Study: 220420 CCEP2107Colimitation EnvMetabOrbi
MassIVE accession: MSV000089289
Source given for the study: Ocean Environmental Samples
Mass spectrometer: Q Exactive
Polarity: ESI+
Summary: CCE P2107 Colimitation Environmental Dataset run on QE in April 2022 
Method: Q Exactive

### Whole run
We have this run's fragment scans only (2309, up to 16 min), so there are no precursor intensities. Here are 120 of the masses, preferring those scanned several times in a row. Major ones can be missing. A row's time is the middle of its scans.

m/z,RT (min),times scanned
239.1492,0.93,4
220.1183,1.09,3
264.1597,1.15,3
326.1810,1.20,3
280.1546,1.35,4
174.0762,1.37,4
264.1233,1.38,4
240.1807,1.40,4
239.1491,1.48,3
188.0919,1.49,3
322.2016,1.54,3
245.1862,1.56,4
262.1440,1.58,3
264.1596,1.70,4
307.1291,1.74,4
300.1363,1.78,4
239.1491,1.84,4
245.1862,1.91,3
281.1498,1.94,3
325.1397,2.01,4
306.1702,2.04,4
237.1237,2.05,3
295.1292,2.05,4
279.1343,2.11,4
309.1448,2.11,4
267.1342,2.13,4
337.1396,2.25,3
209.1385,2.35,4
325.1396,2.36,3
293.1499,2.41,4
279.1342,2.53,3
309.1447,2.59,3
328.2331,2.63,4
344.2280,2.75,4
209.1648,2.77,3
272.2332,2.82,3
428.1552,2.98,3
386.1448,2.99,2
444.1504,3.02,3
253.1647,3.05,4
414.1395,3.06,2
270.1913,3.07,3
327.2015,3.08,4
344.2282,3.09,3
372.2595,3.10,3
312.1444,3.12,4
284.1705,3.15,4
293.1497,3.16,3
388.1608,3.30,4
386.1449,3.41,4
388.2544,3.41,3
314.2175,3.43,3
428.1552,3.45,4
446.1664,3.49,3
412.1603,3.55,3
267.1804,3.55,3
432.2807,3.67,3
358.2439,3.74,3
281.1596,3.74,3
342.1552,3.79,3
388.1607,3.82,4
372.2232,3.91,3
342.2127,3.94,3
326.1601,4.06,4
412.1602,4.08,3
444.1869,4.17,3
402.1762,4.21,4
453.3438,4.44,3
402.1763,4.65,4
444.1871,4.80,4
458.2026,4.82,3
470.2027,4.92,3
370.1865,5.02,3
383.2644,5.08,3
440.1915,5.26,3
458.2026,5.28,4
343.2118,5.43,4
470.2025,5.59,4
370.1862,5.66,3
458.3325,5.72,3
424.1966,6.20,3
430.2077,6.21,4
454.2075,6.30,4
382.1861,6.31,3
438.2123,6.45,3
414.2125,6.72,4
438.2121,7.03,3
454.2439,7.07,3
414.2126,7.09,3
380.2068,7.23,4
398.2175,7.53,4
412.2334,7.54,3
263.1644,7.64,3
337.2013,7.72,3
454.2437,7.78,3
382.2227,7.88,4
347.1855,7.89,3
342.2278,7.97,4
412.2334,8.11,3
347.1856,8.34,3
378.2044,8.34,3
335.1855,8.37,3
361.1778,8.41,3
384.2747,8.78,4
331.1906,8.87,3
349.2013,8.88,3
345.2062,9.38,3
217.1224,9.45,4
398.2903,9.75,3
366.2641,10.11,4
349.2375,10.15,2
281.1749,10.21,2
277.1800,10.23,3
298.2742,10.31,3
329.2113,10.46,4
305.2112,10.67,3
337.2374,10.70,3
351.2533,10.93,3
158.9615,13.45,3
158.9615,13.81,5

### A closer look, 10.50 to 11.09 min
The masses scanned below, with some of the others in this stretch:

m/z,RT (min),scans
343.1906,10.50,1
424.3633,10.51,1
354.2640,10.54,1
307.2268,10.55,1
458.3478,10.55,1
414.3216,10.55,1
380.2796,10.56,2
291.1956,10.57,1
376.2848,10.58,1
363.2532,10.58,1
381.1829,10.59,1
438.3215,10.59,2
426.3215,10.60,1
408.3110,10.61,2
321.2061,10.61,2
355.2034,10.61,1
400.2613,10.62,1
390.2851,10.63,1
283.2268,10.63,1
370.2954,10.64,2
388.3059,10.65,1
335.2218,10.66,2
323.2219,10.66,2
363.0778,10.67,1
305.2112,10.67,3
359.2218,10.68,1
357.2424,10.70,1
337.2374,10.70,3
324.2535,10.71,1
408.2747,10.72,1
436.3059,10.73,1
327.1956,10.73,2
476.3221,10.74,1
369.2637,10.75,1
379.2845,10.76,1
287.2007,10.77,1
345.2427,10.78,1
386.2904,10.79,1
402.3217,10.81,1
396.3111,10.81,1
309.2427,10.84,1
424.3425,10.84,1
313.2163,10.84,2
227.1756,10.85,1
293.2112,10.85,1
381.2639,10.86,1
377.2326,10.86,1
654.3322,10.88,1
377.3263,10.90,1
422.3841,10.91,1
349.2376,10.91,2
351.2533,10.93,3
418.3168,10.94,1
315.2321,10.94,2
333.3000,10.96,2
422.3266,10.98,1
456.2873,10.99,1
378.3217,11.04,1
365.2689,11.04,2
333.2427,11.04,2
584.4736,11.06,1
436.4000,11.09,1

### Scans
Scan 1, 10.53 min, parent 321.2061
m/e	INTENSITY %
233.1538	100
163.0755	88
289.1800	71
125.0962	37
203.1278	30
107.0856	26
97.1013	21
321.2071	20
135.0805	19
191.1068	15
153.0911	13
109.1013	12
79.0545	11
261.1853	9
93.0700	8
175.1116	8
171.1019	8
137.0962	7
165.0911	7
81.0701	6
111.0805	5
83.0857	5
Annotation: Likely formula C19H28O4 ([M+H]+, ion C19H29O4+). Confidence 0.98.
Peak assignments:
  m/z 321.2071 precursor
  m/z 289.1800 C18H25O3+ (CH4O lost)
  m/z 261.1853 C17H25O2+ (C2H4O2 lost)
  m/z 233.1538 C15H21O2+ (C4H8O2 lost)
  m/z 203.1278 C10H19O4+ (C9H10 lost)
  m/z 191.1068 C12H15O2+ (C7H14O2 lost)
  m/z 175.1116 C12H15O+ (C7H14O3 lost)
  m/z 171.1019 C9H15O3+ (C10H14O lost)
  m/z 165.0911 C10H13O2+ (C9H16O2 lost)
  m/z 163.0755 C10H11O2+ (C9H18O2 lost)
  m/z 153.0911 C9H13O2+ (C10H16O2 lost)
  m/z 137.0962 C9H13O+ (C10H16O3 lost)
  m/z 135.0805 C9H11O+ (C10H18O3 lost)
  m/z 125.0962 C8H13O+ (C11H16O3 lost)
  m/z 111.0805 C7H11O+
  m/z 109.1013 C8H13+
  m/z 107.0856 C8H11+
  m/z 97.1013 C7H13+
  m/z 93.0700 C7H9+
  m/z 83.0857 C6H11+
  m/z 81.0701 C6H9+
  m/z 79.0545 C6H7+

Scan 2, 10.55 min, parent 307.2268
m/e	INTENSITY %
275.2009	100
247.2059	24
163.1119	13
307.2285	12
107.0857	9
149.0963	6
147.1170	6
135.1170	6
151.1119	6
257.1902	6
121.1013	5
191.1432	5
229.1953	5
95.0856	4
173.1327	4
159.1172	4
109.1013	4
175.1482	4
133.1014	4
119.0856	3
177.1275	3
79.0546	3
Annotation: Likely formula C19H30O3 ([M+H]+, ion C19H31O3+). Confidence 0.92.
Peak assignments:
  m/z 307.2285 precursor
  m/z 275.2009 C18H27O2+ (CH4O lost)
  m/z 257.1902 C18H25O+
  m/z 247.2059 C17H27O+ (C2H4O2 lost)
  m/z 229.1953 C17H25+ (C2H6O3 lost)
  m/z 191.1432 C13H19O+ (C6H12O2 lost)
  m/z 173.1327 C13H17+ (C6H14O3 lost)
  m/z 163.1119 C11H15O+ (C8H16O2 lost)
  m/z 151.1119 C10H15O+ (C9H16O2 lost)
  m/z 149.0963 C10H13O+ (C9H18O2 lost)
  m/z 147.1170 C11H15+ (C8H16O3 lost)
  m/z 135.1170 C10H15+ (C9H16O3 lost)
  m/z 121.1013 C9H13+ (C10H18O3 lost)
  m/z 107.0857 C8H11+
  m/z 95.0856 C7H11+

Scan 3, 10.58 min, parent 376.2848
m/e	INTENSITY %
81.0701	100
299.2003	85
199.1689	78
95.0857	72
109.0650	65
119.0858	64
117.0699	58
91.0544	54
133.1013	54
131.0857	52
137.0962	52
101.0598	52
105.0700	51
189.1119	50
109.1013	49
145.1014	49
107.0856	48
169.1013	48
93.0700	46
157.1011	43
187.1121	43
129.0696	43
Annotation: The ion is C23H38NO3+. Confidence 0.99.
Peak assignments:
  m/z 299.2003 C20H27O2+
  m/z 199.1689 C12H23O2+ (C11H15NO lost)
  m/z 187.1121 C13H15O+ (C10H23NO2 lost)
  m/z 169.1013 C13H13+
  m/z 157.1011 C12H13+
  m/z 145.1014 C11H13+
  m/z 137.0962 C9H13O+
  m/z 133.1013 C10H13+
  m/z 131.0857 C10H11+
  m/z 129.0696 C10H9+
  m/z 119.0858 C9H11+
  m/z 117.0699 C9H9+
  m/z 109.1013 C8H13+
  m/z 109.0650 C7H9O+
  m/z 107.0856 C8H11+
  m/z 105.0700 C8H9+
  m/z 101.0598 C5H9O2+
  m/z 95.0857 C7H11+
  m/z 93.0700 C7H9+
  m/z 91.0544 C7H7+
  m/z 81.0701 C6H9+

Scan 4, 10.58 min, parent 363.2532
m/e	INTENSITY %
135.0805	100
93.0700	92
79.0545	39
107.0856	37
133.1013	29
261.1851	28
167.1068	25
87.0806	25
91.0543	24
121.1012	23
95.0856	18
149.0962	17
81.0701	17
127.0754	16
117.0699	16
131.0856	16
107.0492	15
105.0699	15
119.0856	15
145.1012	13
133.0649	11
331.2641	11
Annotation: Likely formula C22H34O4 ([M+H]+, ion C22H35O4+). Confidence 0.87.
Peak assignments:
  m/z 261.1851 C17H25O2+ (C5H10O2 lost)
  m/z 167.1068 C10H15O2+ (C12H20O2 lost)
  m/z 149.0962 C10H13O+
  m/z 145.1012 C11H13+
  m/z 135.0805 C9H11O+
  m/z 133.1013 C10H13+
  m/z 133.0649 C9H9O+
  m/z 131.0856 C10H11+
  m/z 127.0754 C7H11O2+
  m/z 121.1012 C9H13+
  m/z 119.0856 C9H11+
  m/z 117.0699 C9H9+
  m/z 107.0856 C8H11+
  m/z 107.0492 C7H7O+
  m/z 105.0699 C8H9+
  m/z 95.0856 C7H11+
  m/z 93.0700 C7H9+
  m/z 91.0543 C7H7+
  m/z 87.0806 C5H11O+
  m/z 81.0701 C6H9+
  m/z 79.0545 C6H7+

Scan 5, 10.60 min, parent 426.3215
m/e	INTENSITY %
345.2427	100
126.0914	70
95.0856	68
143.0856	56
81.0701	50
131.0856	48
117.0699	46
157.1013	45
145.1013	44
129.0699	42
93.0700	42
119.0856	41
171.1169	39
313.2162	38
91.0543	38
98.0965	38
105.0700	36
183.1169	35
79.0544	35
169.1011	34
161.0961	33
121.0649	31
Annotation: The ion is C24H44NO5+. Confidence 0.99.
Peak assignments:
  m/z 345.2427 C22H33O3+
  m/z 313.2162 C21H29O2+
  m/z 183.1169 C14H15+
  m/z 171.1169 C13H15+
  m/z 169.1011 C13H13+
  m/z 161.0961 C11H13O+
  m/z 157.1013 C12H13+
  m/z 145.1013 C11H13+
  m/z 143.0856 C11H11+
  m/z 131.0856 C10H11+
  m/z 129.0699 C10H9+
  m/z 121.0649 C8H9O+
  m/z 119.0856 C9H11+
  m/z 117.0699 C9H9+
  m/z 105.0700 C8H9+
  m/z 95.0856 C7H11+
  m/z 93.0700 C7H9+
  m/z 91.0543 C7H7+
  m/z 81.0701 C6H9+
  m/z 79.0544 C6H7+

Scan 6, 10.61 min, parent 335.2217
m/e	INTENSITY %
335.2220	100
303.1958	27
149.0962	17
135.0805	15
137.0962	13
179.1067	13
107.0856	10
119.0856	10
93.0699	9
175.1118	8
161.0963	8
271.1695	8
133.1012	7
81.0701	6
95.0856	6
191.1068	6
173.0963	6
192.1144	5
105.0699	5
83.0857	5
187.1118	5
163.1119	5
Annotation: Likely formula C20H30O4 ([M+H]+, ion C20H31O4+). Confidence 0.71.
Peak assignments:
  m/z 335.2220 precursor
  m/z 303.1958 C19H27O3+ (CH4O lost)
  m/z 271.1695 C18H23O2+
  m/z 192.1144 C12H16O2+•
  m/z 191.1068 C12H15O2+ (C8H16O2 lost)
  m/z 187.1118 C13H15O+ (C7H16O3 lost)
  m/z 179.1067 C11H15O2+ (C9H16O2 lost)
  m/z 175.1118 C12H15O+ (C8H16O3 lost)
  m/z 173.0963 C12H13O+ (C8H18O3 lost)
  m/z 163.1119 C11H15O+ (C9H16O3 lost)
  m/z 161.0963 C11H13O+ (C9H18O3 lost)
  m/z 149.0962 C10H13O+ (C10H18O3 lost)
  m/z 137.0962 C9H13O+ (C11H18O3 lost)
  m/z 135.0805 C9H11O+
  m/z 133.1012 C10H13+
  m/z 119.0856 C9H11+
  m/z 107.0856 C8H11+
  m/z 105.0699 C8H9+
  m/z 95.0856 C7H11+
  m/z 93.0699 C7H9+
  m/z 83.0857 C6H11+
  m/z 81.0701 C6H9+

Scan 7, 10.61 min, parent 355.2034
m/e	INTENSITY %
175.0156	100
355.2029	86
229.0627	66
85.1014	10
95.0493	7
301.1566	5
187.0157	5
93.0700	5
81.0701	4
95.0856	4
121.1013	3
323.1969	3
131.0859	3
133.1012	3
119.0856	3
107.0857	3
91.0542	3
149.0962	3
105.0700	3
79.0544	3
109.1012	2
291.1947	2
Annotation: Likely formula C19H31O4P ([M+H]+, ion C19H32O4P+). Confidence 0.91.
Peak assignments:
  m/z 355.2029 precursor
  m/z 301.1566 C15H26O4P+ (C4H6 lost)
  m/z 229.0627 C10H14O4P+ (C9H18 lost)
  m/z 187.0157 C7H8O4P+ (C12H24 lost)
  m/z 175.0156 C6H8O4P+ (C13H24 lost)
  m/z 95.0493 C6H7O+
  m/z 93.0700 C7H9+
  m/z 85.1014 C6H13+
  m/z 81.0701 C6H9+

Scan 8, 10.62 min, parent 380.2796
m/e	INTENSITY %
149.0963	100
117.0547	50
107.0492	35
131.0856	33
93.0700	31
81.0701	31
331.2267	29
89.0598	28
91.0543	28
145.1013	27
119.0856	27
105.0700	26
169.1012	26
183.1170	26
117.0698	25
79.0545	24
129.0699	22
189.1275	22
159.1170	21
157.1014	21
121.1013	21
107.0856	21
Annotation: Comes out with scan 4, and together they fit one molecule, C22H34O4, as [M+H]+ there and [M+NH4]+ here. The ion is then C22H38NO4+.
Peak assignments:
  m/z 331.2267 C21H31O3+
  m/z 189.1275 C13H17O+ (C9H21NO3 lost)
  m/z 183.1170 C14H15+
  m/z 169.1012 C13H13+
  m/z 159.1170 C12H15+
  m/z 157.1014 C12H13+
  m/z 149.0963 C10H13O+
  m/z 145.1013 C11H13+
  m/z 131.0856 C10H11+
  m/z 129.0699 C10H9+
  m/z 121.1013 C9H13+
  m/z 119.0856 C9H11+
  m/z 117.0698 C9H9+
  m/z 117.0547 C5H9O3+
  m/z 107.0856 C8H11+
  m/z 107.0492 C7H7O+
  m/z 105.0700 C8H9+
  m/z 93.0700 C7H9+
  m/z 91.0543 C7H7+
  m/z 81.0701 C6H9+
  m/z 79.0545 C6H7+

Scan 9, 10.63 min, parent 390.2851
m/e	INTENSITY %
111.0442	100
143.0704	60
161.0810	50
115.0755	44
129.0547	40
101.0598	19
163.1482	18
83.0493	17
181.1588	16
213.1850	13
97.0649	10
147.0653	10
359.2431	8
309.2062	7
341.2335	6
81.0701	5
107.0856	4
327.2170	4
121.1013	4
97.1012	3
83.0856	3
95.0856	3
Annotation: Likely formula C20H36O6 ([M+NH4]+, ion C20H40NO6+). Confidence 1.00.
Peak assignments:
  m/z 359.2431 C19H35O6+ (CH5N lost)
  m/z 341.2335 C19H33O5+
  m/z 327.2170 C18H31O5+
  m/z 309.2062 C18H29O4+
  m/z 213.1850 C13H25O2+ (C7H15NO4 lost)
  m/z 181.1588 C12H21O+
  m/z 163.1482 C12H19+
  m/z 161.0810 C7H13O4+
  m/z 147.0653 C6H11O4+
  m/z 143.0704 C7H11O3+
  m/z 129.0547 C6H9O3+
  m/z 115.0755 C6H11O2+
  m/z 111.0442 C6H7O2+
  m/z 107.0856 C8H11+
  m/z 101.0598 C5H9O2+
  m/z 97.0649 C6H9O+
  m/z 83.0493 C5H7O+
  m/z 81.0701 C6H9+

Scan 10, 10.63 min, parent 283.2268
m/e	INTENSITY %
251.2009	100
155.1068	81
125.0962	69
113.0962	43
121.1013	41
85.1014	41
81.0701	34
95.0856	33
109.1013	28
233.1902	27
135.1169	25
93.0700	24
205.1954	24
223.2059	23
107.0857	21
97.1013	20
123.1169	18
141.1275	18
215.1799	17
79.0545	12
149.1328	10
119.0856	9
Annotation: The ion is C17H31O3+. Confidence 1.00. Likely class: Fatty Acyls.
Peak assignments:
  m/z 251.2009 C16H27O2+ (CH4O lost)
  m/z 233.1902 C16H25O+
  m/z 223.2059 C15H27O+ (C2H4O2 lost)
  m/z 215.1799 C16H23+
  m/z 205.1954 C15H25+ (C2H6O3 lost)
  m/z 155.1068 C9H15O2+ (C8H16O lost)
  m/z 149.1328 C11H17+ (C6H14O3 lost)
  m/z 141.1275 C9H17O+ (C8H14O2 lost)
  m/z 135.1169 C10H15+ (C7H16O3 lost)
  m/z 125.0962 C8H13O+ (C9H18O2 lost)
  m/z 123.1169 C9H15+ (C8H16O3 lost)
  m/z 121.1013 C9H13+ (C8H18O3 lost)
  m/z 119.0856 C9H11+
  m/z 113.0962 C7H13O+ (C10H18O2 lost)
  m/z 109.1013 C8H13+ (C9H18O3 lost)
  m/z 107.0857 C8H11+ (C9H20O3 lost)
  m/z 97.1013 C7H13+ (C10H18O3 lost)
  m/z 95.0856 C7H11+ (C10H20O3 lost)
  m/z 93.0700 C7H9+ (C10H22O3 lost)
  m/z 85.1014 C6H13+ (C11H18O3 lost)
  m/z 81.0701 C6H9+
  m/z 79.0545 C6H7+

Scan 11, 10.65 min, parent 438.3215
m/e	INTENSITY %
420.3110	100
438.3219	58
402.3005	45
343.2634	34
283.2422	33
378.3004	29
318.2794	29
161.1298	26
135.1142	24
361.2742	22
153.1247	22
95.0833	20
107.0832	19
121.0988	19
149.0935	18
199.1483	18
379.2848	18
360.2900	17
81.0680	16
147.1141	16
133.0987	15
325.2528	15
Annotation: The ion is C25H44NO5+. Confidence 0.99.
Peak assignments:
  m/z 438.3219 precursor
  m/z 420.3110 C25H42NO4+ (H2O lost)
  m/z 402.3005 C25H40NO3+ (2 H2O lost)
  m/z 379.2848 C23H39O4+ (C2H5NO lost)
  m/z 378.3004 C23H40NO3+ (C2H4O2 lost)
  m/z 361.2742 C23H37O3+ (C2H7NO2 lost)
  m/z 360.2900 C23H38NO2+ (C2H6O3 lost)
  m/z 343.2634 C23H35O2+
  m/z 325.2528 C23H33O+
  m/z 318.2794 C21H36NO+ (C4H8O4 lost)
  m/z 199.1483 C15H19+

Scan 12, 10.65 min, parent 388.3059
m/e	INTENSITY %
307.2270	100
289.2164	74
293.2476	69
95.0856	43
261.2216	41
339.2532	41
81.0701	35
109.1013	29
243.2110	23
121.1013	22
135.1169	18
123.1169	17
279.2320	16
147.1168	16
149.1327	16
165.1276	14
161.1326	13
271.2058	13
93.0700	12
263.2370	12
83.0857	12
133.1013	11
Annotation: The ion is C21H42NO5+. Confidence 1.00.
Peak assignments:
  m/z 339.2532 C20H35O4+
  m/z 307.2270 C19H31O3+
  m/z 293.2476 C19H33O2+
  m/z 289.2164 C19H29O2+
  m/z 279.2320 C18H31O2+
  m/z 271.2058 C19H27O+
  m/z 263.2370 C18H31O+
  m/z 261.2216 C18H29O+
  m/z 243.2110 C18H27+
  m/z 165.1276 C11H17O+
  m/z 161.1326 C12H17+
  m/z 149.1327 C11H17+
  m/z 147.1168 C11H15+
  m/z 135.1169 C10H15+
  m/z 133.1013 C10H13+
  m/z 123.1169 C9H15+
  m/z 121.1013 C9H13+
  m/z 109.1013 C8H13+
  m/z 95.0856 C7H11+
  m/z 93.0700 C7H9+
  m/z 83.0857 C6H11+
  m/z 81.0701 C6H9+

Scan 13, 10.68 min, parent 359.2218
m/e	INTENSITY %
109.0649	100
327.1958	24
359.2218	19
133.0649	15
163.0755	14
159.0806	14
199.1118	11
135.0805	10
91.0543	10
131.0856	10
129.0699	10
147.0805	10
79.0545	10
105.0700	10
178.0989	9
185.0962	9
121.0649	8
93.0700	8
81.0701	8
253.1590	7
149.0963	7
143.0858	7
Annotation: The ion is C22H31O4+. Confidence 1.00.
Peak assignments:
  m/z 359.2218 precursor
  m/z 327.1958 C21H27O3+ (CH4O lost)
  m/z 253.1590 C18H21O+ (C4H10O3 lost)
  m/z 199.1118 C14H15O+ (C8H16O3 lost)
  m/z 185.0962 C13H13O+ (C9H18O3 lost)
  m/z 163.0755 C10H11O2+ (C12H20O2 lost)
  m/z 159.0806 C11H11O+
  m/z 149.0963 C10H13O+
  m/z 147.0805 C10H11O+
  m/z 143.0858 C11H11+
  m/z 135.0805 C9H11O+
  m/z 133.0649 C9H9O+
  m/z 131.0856 C10H11+
  m/z 129.0699 C10H9+
  m/z 121.0649 C8H9O+
  m/z 109.0649 C7H9O+
  m/z 105.0700 C8H9+
  m/z 93.0700 C7H9+
  m/z 91.0543 C7H7+
  m/z 81.0701 C6H9+
  m/z 79.0545 C6H7+

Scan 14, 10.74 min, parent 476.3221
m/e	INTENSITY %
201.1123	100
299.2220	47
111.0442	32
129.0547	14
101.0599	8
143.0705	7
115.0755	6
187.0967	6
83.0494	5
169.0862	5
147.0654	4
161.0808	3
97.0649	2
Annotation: Likely formula C24H42O8 ([M+NH4]+, ion C24H46NO8+). Confidence 0.99.
Peak assignments:
  m/z 299.2220 C17H31O4+ (C7H15NO4 lost)
  m/z 201.1123 C10H17O4+
  m/z 187.0967 C9H15O4+
  m/z 169.0862 C9H13O3+
  m/z 147.0654 C6H11O4+
  m/z 143.0705 C7H11O3+
  m/z 129.0547 C6H9O3+
  m/z 115.0755 C6H11O2+
  m/z 111.0442 C6H7O2+
  m/z 101.0599 C5H9O2+
  m/z 83.0494 C5H7O+

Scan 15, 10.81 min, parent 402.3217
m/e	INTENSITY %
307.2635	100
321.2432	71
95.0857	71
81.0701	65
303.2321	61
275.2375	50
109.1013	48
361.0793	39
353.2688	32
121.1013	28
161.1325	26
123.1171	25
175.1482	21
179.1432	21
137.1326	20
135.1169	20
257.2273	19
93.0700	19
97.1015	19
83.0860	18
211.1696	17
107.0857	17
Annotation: Likely formula C22H40O5 ([M+NH4]+, ion C22H44NO5+). Confidence 0.96.
Peak assignments:
  m/z 353.2688 C21H37O4+
  m/z 321.2432 C20H33O3+
  m/z 307.2635 C20H35O2+
  m/z 303.2321 C20H31O2+
  m/z 275.2375 C19H31O+
  m/z 257.2273 C19H29+
  m/z 211.1696 C13H23O2+ (C9H21NO3 lost)
  m/z 179.1432 C12H19O+
  m/z 175.1482 C13H19+
  m/z 161.1325 C12H17+
  m/z 137.1326 C10H17+
  m/z 135.1169 C10H15+
  m/z 123.1171 C9H15+
  m/z 121.1013 C9H13+
  m/z 109.1013 C8H13+
  m/z 107.0857 C8H11+
  m/z 97.1015 C7H13+
  m/z 95.0857 C7H11+
  m/z 93.0700 C7H9+
  m/z 83.0860 C6H11+
  m/z 81.0701 C6H9+

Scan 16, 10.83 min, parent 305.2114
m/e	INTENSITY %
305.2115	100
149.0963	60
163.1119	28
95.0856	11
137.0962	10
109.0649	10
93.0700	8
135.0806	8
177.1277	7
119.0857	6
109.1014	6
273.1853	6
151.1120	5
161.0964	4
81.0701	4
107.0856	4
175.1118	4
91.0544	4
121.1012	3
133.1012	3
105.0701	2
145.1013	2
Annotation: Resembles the [M+H-H2O]+ spectrum of FA 18:3;O (m/z 277.2162); the precursor differs by +CO. Ion formula C19H29O3+. The formula is firmer than the structure.
Peak assignments:
  m/z 305.2115 precursor
  m/z 177.1277 C12H17O+ (C7H12O2 lost)
  m/z 175.1118 C12H15O+ (C7H14O2 lost)
  m/z 163.1119 C11H15O+ (C8H14O2 lost)
  m/z 161.0964 C11H13O+ (C8H16O2 lost)
  m/z 151.1120 C10H15O+ (C9H14O2 lost)
  m/z 149.0963 C10H13O+ (C9H16O2 lost)
  m/z 145.1013 C11H13+ (C8H16O3 lost)
  m/z 137.0962 C9H13O+ (C10H16O2 lost)
  m/z 135.0806 C9H11O+ (C10H18O2 lost)
  m/z 133.1012 C10H13+ (C9H16O3 lost)
  m/z 121.1012 C9H13+ (C10H16O3 lost)
  m/z 119.0857 C9H11+ (C10H18O3 lost)
  m/z 109.1014 C8H13+ (C11H16O3 lost)
  m/z 109.0649 C7H9O+ (C12H20O2 lost)
  m/z 107.0856 C8H11+ (C11H18O3 lost)
  m/z 105.0701 C8H9+
  m/z 95.0856 C7H11+
  m/z 93.0700 C7H9+
  m/z 91.0544 C7H7+
  m/z 81.0701 C6H9+

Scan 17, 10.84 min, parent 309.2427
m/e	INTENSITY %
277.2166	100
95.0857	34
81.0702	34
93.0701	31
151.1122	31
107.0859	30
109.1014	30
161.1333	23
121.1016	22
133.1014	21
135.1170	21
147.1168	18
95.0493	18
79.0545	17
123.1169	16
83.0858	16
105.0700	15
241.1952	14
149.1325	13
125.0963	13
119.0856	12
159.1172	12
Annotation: The ion is C19H33O3+. Confidence 1.00. Likely class: Fatty Acyls.
Peak assignments:
  m/z 277.2166 C18H29O2+ (CH4O lost)
  m/z 241.1952 C18H25+
  m/z 161.1333 C12H17+ (C7H16O3 lost)
  m/z 159.1172 C12H15+
  m/z 151.1122 C10H15O+ (C9H18O2 lost)
  m/z 149.1325 C11H17+ (C8H16O3 lost)
  m/z 147.1168 C11H15+ (C8H18O3 lost)
  m/z 135.1170 C10H15+ (C9H18O3 lost)
  m/z 133.1014 C10H13+ (C9H20O3 lost)
  m/z 125.0963 C8H13O+ (C11H20O2 lost)
  m/z 123.1169 C9H15+ (C10H18O3 lost)
  m/z 121.1016 C9H13+ (C10H20O3 lost)
  m/z 119.0856 C9H11+ (C10H22O3 lost)
  m/z 109.1014 C8H13+
  m/z 107.0859 C8H11+
  m/z 105.0700 C8H9+
  m/z 95.0857 C7H11+
  m/z 95.0493 C6H7O+
  m/z 93.0701 C7H9+
  m/z 83.0858 C6H11+
  m/z 81.0702 C6H9+
  m/z 79.0545 C6H7+

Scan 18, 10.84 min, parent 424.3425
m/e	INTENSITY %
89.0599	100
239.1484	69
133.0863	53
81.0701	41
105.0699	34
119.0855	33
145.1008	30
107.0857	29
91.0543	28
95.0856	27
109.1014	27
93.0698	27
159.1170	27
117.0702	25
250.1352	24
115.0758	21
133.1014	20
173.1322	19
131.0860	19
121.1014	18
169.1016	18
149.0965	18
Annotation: Tentative composition C25H46NO4+. A better scan would help confirm this. Confidence 0.78.
Peak assignments:
  m/z 173.1322 C13H17+
  m/z 169.1016 C13H13+
  m/z 159.1170 C12H15+
  m/z 149.0965 C10H13O+
  m/z 145.1008 C11H13+
  m/z 133.1014 C10H13+
  m/z 131.0860 C10H11+
  m/z 121.1014 C9H13+
  m/z 119.0855 C9H11+
  m/z 117.0702 C9H9+
  m/z 115.0758 C6H11O2+
  m/z 109.1014 C8H13+
  m/z 107.0857 C8H11+
  m/z 105.0699 C8H9+
  m/z 95.0856 C7H11+
  m/z 93.0698 C7H9+
  m/z 91.0543 C7H7+
  m/z 81.0701 C6H9+
Possible structures for C25H42O4 [M+NH4]+ (probability):
  Methyl Deoxycholate, COC(=O)CCC(C)C1CCC2C3CCC4CC(O)CCC4(C)C3CC(O)C12C: 0.09
  COC(=O)CCC(C)C1CCC2C3C(O)CC4CC(O)CCC4(C)C3CCC12C: 0.04
  something else: 0.87

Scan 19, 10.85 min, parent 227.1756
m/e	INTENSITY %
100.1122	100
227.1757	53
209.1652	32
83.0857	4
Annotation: The ion is C12H23N2O2+. Confidence 1.00.
Peak assignments:
  m/z 227.1757 precursor
  m/z 209.1652 C12H21N2O+ (H2O lost)
  m/z 100.1122 C6H14N+ (C6H9NO2 lost)

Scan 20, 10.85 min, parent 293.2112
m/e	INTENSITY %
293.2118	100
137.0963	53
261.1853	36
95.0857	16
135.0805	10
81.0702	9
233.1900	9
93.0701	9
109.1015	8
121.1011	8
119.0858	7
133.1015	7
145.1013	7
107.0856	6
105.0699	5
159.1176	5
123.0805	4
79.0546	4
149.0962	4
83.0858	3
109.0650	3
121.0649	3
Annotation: The ion is C18H29O3+. Confidence 1.00.
Peak assignments:
  m/z 293.2118 precursor
  m/z 261.1853 C17H25O2+ (CH4O lost)
  m/z 233.1900 C16H25O+ (C2H4O2 lost)
  m/z 159.1176 C12H15+ (C6H14O3 lost)
  m/z 149.0962 C10H13O+ (C8H16O2 lost)
  m/z 145.1013 C11H13+ (C7H16O3 lost)
  m/z 137.0963 C9H13O+ (C9H16O2 lost)
  m/z 135.0805 C9H11O+ (C9H18O2 lost)
  m/z 133.1015 C10H13+ (C8H16O3 lost)
  m/z 123.0805 C8H11O+ (C10H18O2 lost)
  m/z 121.1011 C9H13+ (C9H16O3 lost)
  m/z 121.0649 C8H9O+ (C10H20O2 lost)
  m/z 119.0858 C9H11+ (C9H18O3 lost)
  m/z 109.1015 C8H13+ (C10H16O3 lost)
  m/z 109.0650 C7H9O+ (C11H20O2 lost)
  m/z 107.0856 C8H11+ (C10H18O3 lost)
  m/z 105.0699 C8H9+ (C10H20O3 lost)
  m/z 95.0857 C7H11+ (C11H18O3 lost)
  m/z 93.0701 C7H9+
  m/z 83.0858 C6H11+
  m/z 81.0702 C6H9+
  m/z 79.0546 C6H7+

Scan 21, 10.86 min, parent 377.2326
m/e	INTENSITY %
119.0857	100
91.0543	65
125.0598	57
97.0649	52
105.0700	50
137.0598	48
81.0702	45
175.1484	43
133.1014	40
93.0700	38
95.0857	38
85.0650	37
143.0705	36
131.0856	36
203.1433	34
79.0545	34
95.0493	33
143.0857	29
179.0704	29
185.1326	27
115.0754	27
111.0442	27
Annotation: The ion is C22H33O5+. Confidence 1.00.
Peak assignments:
  m/z 203.1433 C14H19O+ (C8H14O4 lost)
  m/z 185.1326 C14H17+ (C8H16O5 lost)
  m/z 179.0704 C10H11O3+ (C12H22O2 lost)
  m/z 175.1484 C13H19+
  m/z 143.0857 C11H11+
  m/z 143.0705 C7H11O3+
  m/z 137.0598 C8H9O2+
  m/z 133.1014 C10H13+
  m/z 131.0856 C10H11+
  m/z 125.0598 C7H9O2+
  m/z 119.0857 C9H11+
  m/z 115.0754 C6H11O2+
  m/z 111.0442 C6H7O2+
  m/z 105.0700 C8H9+
  m/z 97.0649 C6H9O+
  m/z 95.0857 C7H11+
  m/z 95.0493 C6H7O+
  m/z 93.0700 C7H9+
  m/z 91.0543 C7H7+
  m/z 85.0650 C5H9O+
  m/z 81.0702 C6H9+
  m/z 79.0545 C6H7+

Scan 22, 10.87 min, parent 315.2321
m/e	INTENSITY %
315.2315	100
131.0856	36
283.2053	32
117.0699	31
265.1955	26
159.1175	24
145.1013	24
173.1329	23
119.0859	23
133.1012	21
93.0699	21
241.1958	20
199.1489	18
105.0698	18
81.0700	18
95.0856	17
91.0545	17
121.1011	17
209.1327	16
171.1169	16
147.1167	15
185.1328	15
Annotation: The ion is C21H31O2+. Confidence 1.00.
Peak assignments:
  m/z 315.2315 precursor
  m/z 283.2053 C20H27O+ (CH4O lost)
  m/z 265.1955 C20H25+
  m/z 241.1958 C18H25+ (C3H6O2 lost)
  m/z 199.1489 C15H19+ (C6H12O2 lost)
  m/z 185.1328 C14H17+ (C7H14O2 lost)
  m/z 173.1329 C13H17+ (C8H14O2 lost)
  m/z 171.1169 C13H15+ (C8H16O2 lost)
  m/z 159.1175 C12H15+ (C9H16O2 lost)
  m/z 147.1167 C11H15+ (C10H16O2 lost)
  m/z 145.1013 C11H13+ (C10H18O2 lost)
  m/z 133.1012 C10H13+ (C11H18O2 lost)
  m/z 131.0856 C10H11+ (C11H20O2 lost)
  m/z 121.1011 C9H13+ (C12H18O2 lost)
  m/z 119.0859 C9H11+ (C12H20O2 lost)
  m/z 117.0699 C9H9+ (C12H22O2 lost)
  m/z 105.0698 C8H9+
  m/z 95.0856 C7H11+
  m/z 93.0699 C7H9+
  m/z 91.0545 C7H7+
  m/z 81.0700 C6H9+

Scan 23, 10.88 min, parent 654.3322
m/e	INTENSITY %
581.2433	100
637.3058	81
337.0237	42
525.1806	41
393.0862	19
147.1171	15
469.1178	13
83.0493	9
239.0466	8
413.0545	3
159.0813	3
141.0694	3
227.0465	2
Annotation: [M+NH4]+ of C33H50O8P2; best candidate, uncertain: CC(C)(C)c1ccc(OP2(=O)OCC3(CO2)COP(=O)(Oc2ccc(C(C)(C)C)cc2C(C)(C)C)OC3)c(C(C)(C)C)c1. Confidence 0.66.
Peak assignments:
  m/z 637.3058 C33H51O8P2+ (NH3 lost)
  m/z 581.2433 C29H43O8P2+ (C4H11N lost)
  m/z 525.1806 C25H35O8P2+ (C8H19N lost)
  m/z 469.1178 C21H27O8P2+ (C12H27N lost)
  m/z 393.0862 C15H23O8P2+
  m/z 337.0237 C11H15O8P2+
  m/z 239.0466 C11H12O4P+
  m/z 147.1171 C11H15+
  m/z 83.0493 C5H7O+
Possible structures for C33H50O8P2 [M+NH4]+ (probability):
  CC(C)(C)c1ccc(OP2(=O)OCC3(CO2)COP(=O)(Oc2ccc(C(C)(C)C)cc2C(C)(C)C)OC3)c(C(C)(C)C)c1: 0.66
  something else: 0.34

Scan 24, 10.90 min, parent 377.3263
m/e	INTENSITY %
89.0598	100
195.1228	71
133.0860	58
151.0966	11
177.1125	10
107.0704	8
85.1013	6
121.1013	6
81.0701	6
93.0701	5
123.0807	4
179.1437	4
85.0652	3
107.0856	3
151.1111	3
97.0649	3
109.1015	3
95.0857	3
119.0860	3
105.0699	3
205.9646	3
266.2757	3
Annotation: Tentatively 2-[2-[2-(2-tridecoxyethoxy)ethoxy]ethoxy]ethanol, CCCCCCCCCCCCCOCCOCCOCCOCCO or a related isomer (C21H44O5, [M+H]+). Confidence 0.61.
Peak assignments:
  m/z 195.1228 C8H19O5+ (C13H26 lost)
  m/z 151.0966 C6H15O4+
  m/z 121.1013 C9H13+
  m/z 107.0704 C4H11O3+
  m/z 93.0701 C7H9+
  m/z 85.1013 C6H13+
  m/z 81.0701 C6H9+

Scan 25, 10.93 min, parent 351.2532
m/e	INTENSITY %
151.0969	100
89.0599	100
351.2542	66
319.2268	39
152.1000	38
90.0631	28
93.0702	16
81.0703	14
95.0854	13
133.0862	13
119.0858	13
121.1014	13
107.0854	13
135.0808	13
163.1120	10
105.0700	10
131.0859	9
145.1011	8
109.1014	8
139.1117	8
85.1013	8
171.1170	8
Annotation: Likely formula C21H34O4 ([M+H]+, ion C21H35O4+). Confidence 0.95.
Peak assignments:
  m/z 351.2542 precursor
  m/z 319.2268 C20H31O3+ (CH4O lost)
  m/z 171.1170 C13H15+
  m/z 163.1120 C11H15O+ (C10H20O3 lost)
  m/z 151.0969 C6H15O4+
  m/z 145.1011 C11H13+
  m/z 139.1117 C9H15O+
  m/z 135.0808 C9H11O+
  m/z 131.0859 C10H11+
  m/z 121.1014 C9H13+
  m/z 119.0858 C9H11+
  m/z 109.1014 C8H13+
  m/z 107.0854 C8H11+
  m/z 105.0700 C8H9+
  m/z 95.0854 C7H11+
  m/z 93.0702 C7H9+
  m/z 85.1013 C6H13+
  m/z 81.0703 C6H9+

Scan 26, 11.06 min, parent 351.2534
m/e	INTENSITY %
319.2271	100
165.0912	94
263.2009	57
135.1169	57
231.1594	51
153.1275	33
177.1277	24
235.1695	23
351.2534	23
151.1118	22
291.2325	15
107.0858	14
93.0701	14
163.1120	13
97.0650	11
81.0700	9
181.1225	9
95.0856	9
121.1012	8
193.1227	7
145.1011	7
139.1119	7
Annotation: Likely formula C21H34O4 ([M+H]+, ion C21H35O4+). Confidence 0.89.
Peak assignments:
  m/z 351.2534 precursor
  m/z 319.2271 C20H31O3+ (CH4O lost)
  m/z 291.2325 C19H31O2+ (C2H4O2 lost)
  m/z 263.2009 C17H27O2+ (C4H8O2 lost)
  m/z 235.1695 C15H23O2+ (C6H12O2 lost)
  m/z 231.1594 C12H23O4+ (C9H12 lost)
  m/z 193.1227 C12H17O2+ (C9H18O2 lost)
  m/z 181.1225 C11H17O2+ (C10H18O2 lost)
  m/z 177.1277 C12H17O+ (C9H18O3 lost)
  m/z 165.0912 C10H13O2+ (C11H22O2 lost)
  m/z 163.1120 C11H15O+ (C10H20O3 lost)
  m/z 153.1275 C10H17O+ (C11H18O3 lost)
  m/z 151.1118 C10H15O+
  m/z 145.1011 C11H13+
  m/z 139.1119 C9H15O+
  m/z 135.1169 C10H15+
  m/z 121.1012 C9H13+
  m/z 107.0858 C8H11+
  m/z 97.0650 C6H9O+
  m/z 95.0856 C7H11+
  m/z 93.0701 C7H9+
  m/z 81.0700 C6H9+

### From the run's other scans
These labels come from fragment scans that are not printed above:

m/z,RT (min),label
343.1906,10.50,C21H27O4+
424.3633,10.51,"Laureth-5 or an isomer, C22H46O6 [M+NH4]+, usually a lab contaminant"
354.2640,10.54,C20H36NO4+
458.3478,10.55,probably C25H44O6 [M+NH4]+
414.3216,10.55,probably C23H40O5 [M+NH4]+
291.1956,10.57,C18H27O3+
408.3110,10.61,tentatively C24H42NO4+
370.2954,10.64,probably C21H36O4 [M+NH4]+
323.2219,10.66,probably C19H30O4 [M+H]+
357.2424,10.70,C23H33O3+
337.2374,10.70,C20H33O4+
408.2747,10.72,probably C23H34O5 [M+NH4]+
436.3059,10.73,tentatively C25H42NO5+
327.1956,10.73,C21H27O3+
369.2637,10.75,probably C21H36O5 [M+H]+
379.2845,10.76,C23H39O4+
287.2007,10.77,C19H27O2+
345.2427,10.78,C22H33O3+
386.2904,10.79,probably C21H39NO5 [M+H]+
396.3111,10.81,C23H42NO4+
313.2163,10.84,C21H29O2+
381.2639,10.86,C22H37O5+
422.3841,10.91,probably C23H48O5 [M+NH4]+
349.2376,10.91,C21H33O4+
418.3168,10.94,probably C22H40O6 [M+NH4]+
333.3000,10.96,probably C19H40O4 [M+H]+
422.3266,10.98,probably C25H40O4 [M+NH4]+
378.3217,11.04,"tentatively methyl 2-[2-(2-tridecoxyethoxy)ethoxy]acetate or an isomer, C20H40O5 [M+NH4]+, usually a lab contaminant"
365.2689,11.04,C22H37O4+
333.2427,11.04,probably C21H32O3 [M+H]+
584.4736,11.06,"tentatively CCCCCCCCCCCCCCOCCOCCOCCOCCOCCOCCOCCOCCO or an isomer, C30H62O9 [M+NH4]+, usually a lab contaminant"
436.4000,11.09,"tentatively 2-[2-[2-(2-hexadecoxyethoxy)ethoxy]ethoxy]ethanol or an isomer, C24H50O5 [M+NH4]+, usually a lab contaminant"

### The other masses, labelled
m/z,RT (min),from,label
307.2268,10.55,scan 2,probably C19H30O3 [M+H]+
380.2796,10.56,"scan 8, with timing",probably [M+NH4]+ of the molecule that gives 363.2532 (C22H34O4)
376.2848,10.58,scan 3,C23H38NO3+
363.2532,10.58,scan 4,probably C22H34O4 [M+H]+
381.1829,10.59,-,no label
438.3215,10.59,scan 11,C25H44NO5+
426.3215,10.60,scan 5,C24H44NO5+
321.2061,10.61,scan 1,probably C19H28O4 [M+H]+
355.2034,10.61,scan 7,probably C19H31O4P [M+H]+
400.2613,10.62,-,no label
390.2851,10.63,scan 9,probably C20H36O6 [M+NH4]+
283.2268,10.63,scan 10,C17H31O3+
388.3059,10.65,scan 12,C21H42NO5+
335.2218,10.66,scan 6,probably C20H30O4 [M+H]+
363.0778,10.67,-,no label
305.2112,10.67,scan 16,C19H29O3+
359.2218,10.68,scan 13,C22H31O4+
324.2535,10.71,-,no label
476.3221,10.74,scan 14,probably C24H42O8 [M+NH4]+
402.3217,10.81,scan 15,probably C22H40O5 [M+NH4]+
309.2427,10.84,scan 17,C19H33O3+
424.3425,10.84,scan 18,tentatively C25H46NO4+
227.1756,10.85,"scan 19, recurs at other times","C12H23N2O2+ (perhaps background, or a peak's tail)"
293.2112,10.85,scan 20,C18H29O3+
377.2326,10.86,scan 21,C22H33O5+
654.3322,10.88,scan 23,"tentatively CC(C)(C)c1ccc(OP2(=O)OCC3(CO2)COP(=O)(Oc2ccc(C(C)(C)C)cc2C(C)(C)C)OC3)c(C(C)(C)C)c1, C33H50O8P2 [M+NH4]+, usually a lab contaminant"
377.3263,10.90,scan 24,"tentatively 2-[2-[2-(2-tridecoxyethoxy)ethoxy]ethoxy]ethanol or an isomer, C21H44O5 [M+H]+, usually a lab contaminant"
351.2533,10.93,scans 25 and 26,probably C21H34O4 [M+H]+
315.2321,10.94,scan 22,C21H31O2+
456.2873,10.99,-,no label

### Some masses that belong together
- At 10.58 min, 2 masses probably come from one molecule, C22H34O4: 363.2532 [M+H]+ and 380.2796 [M+NH4]+.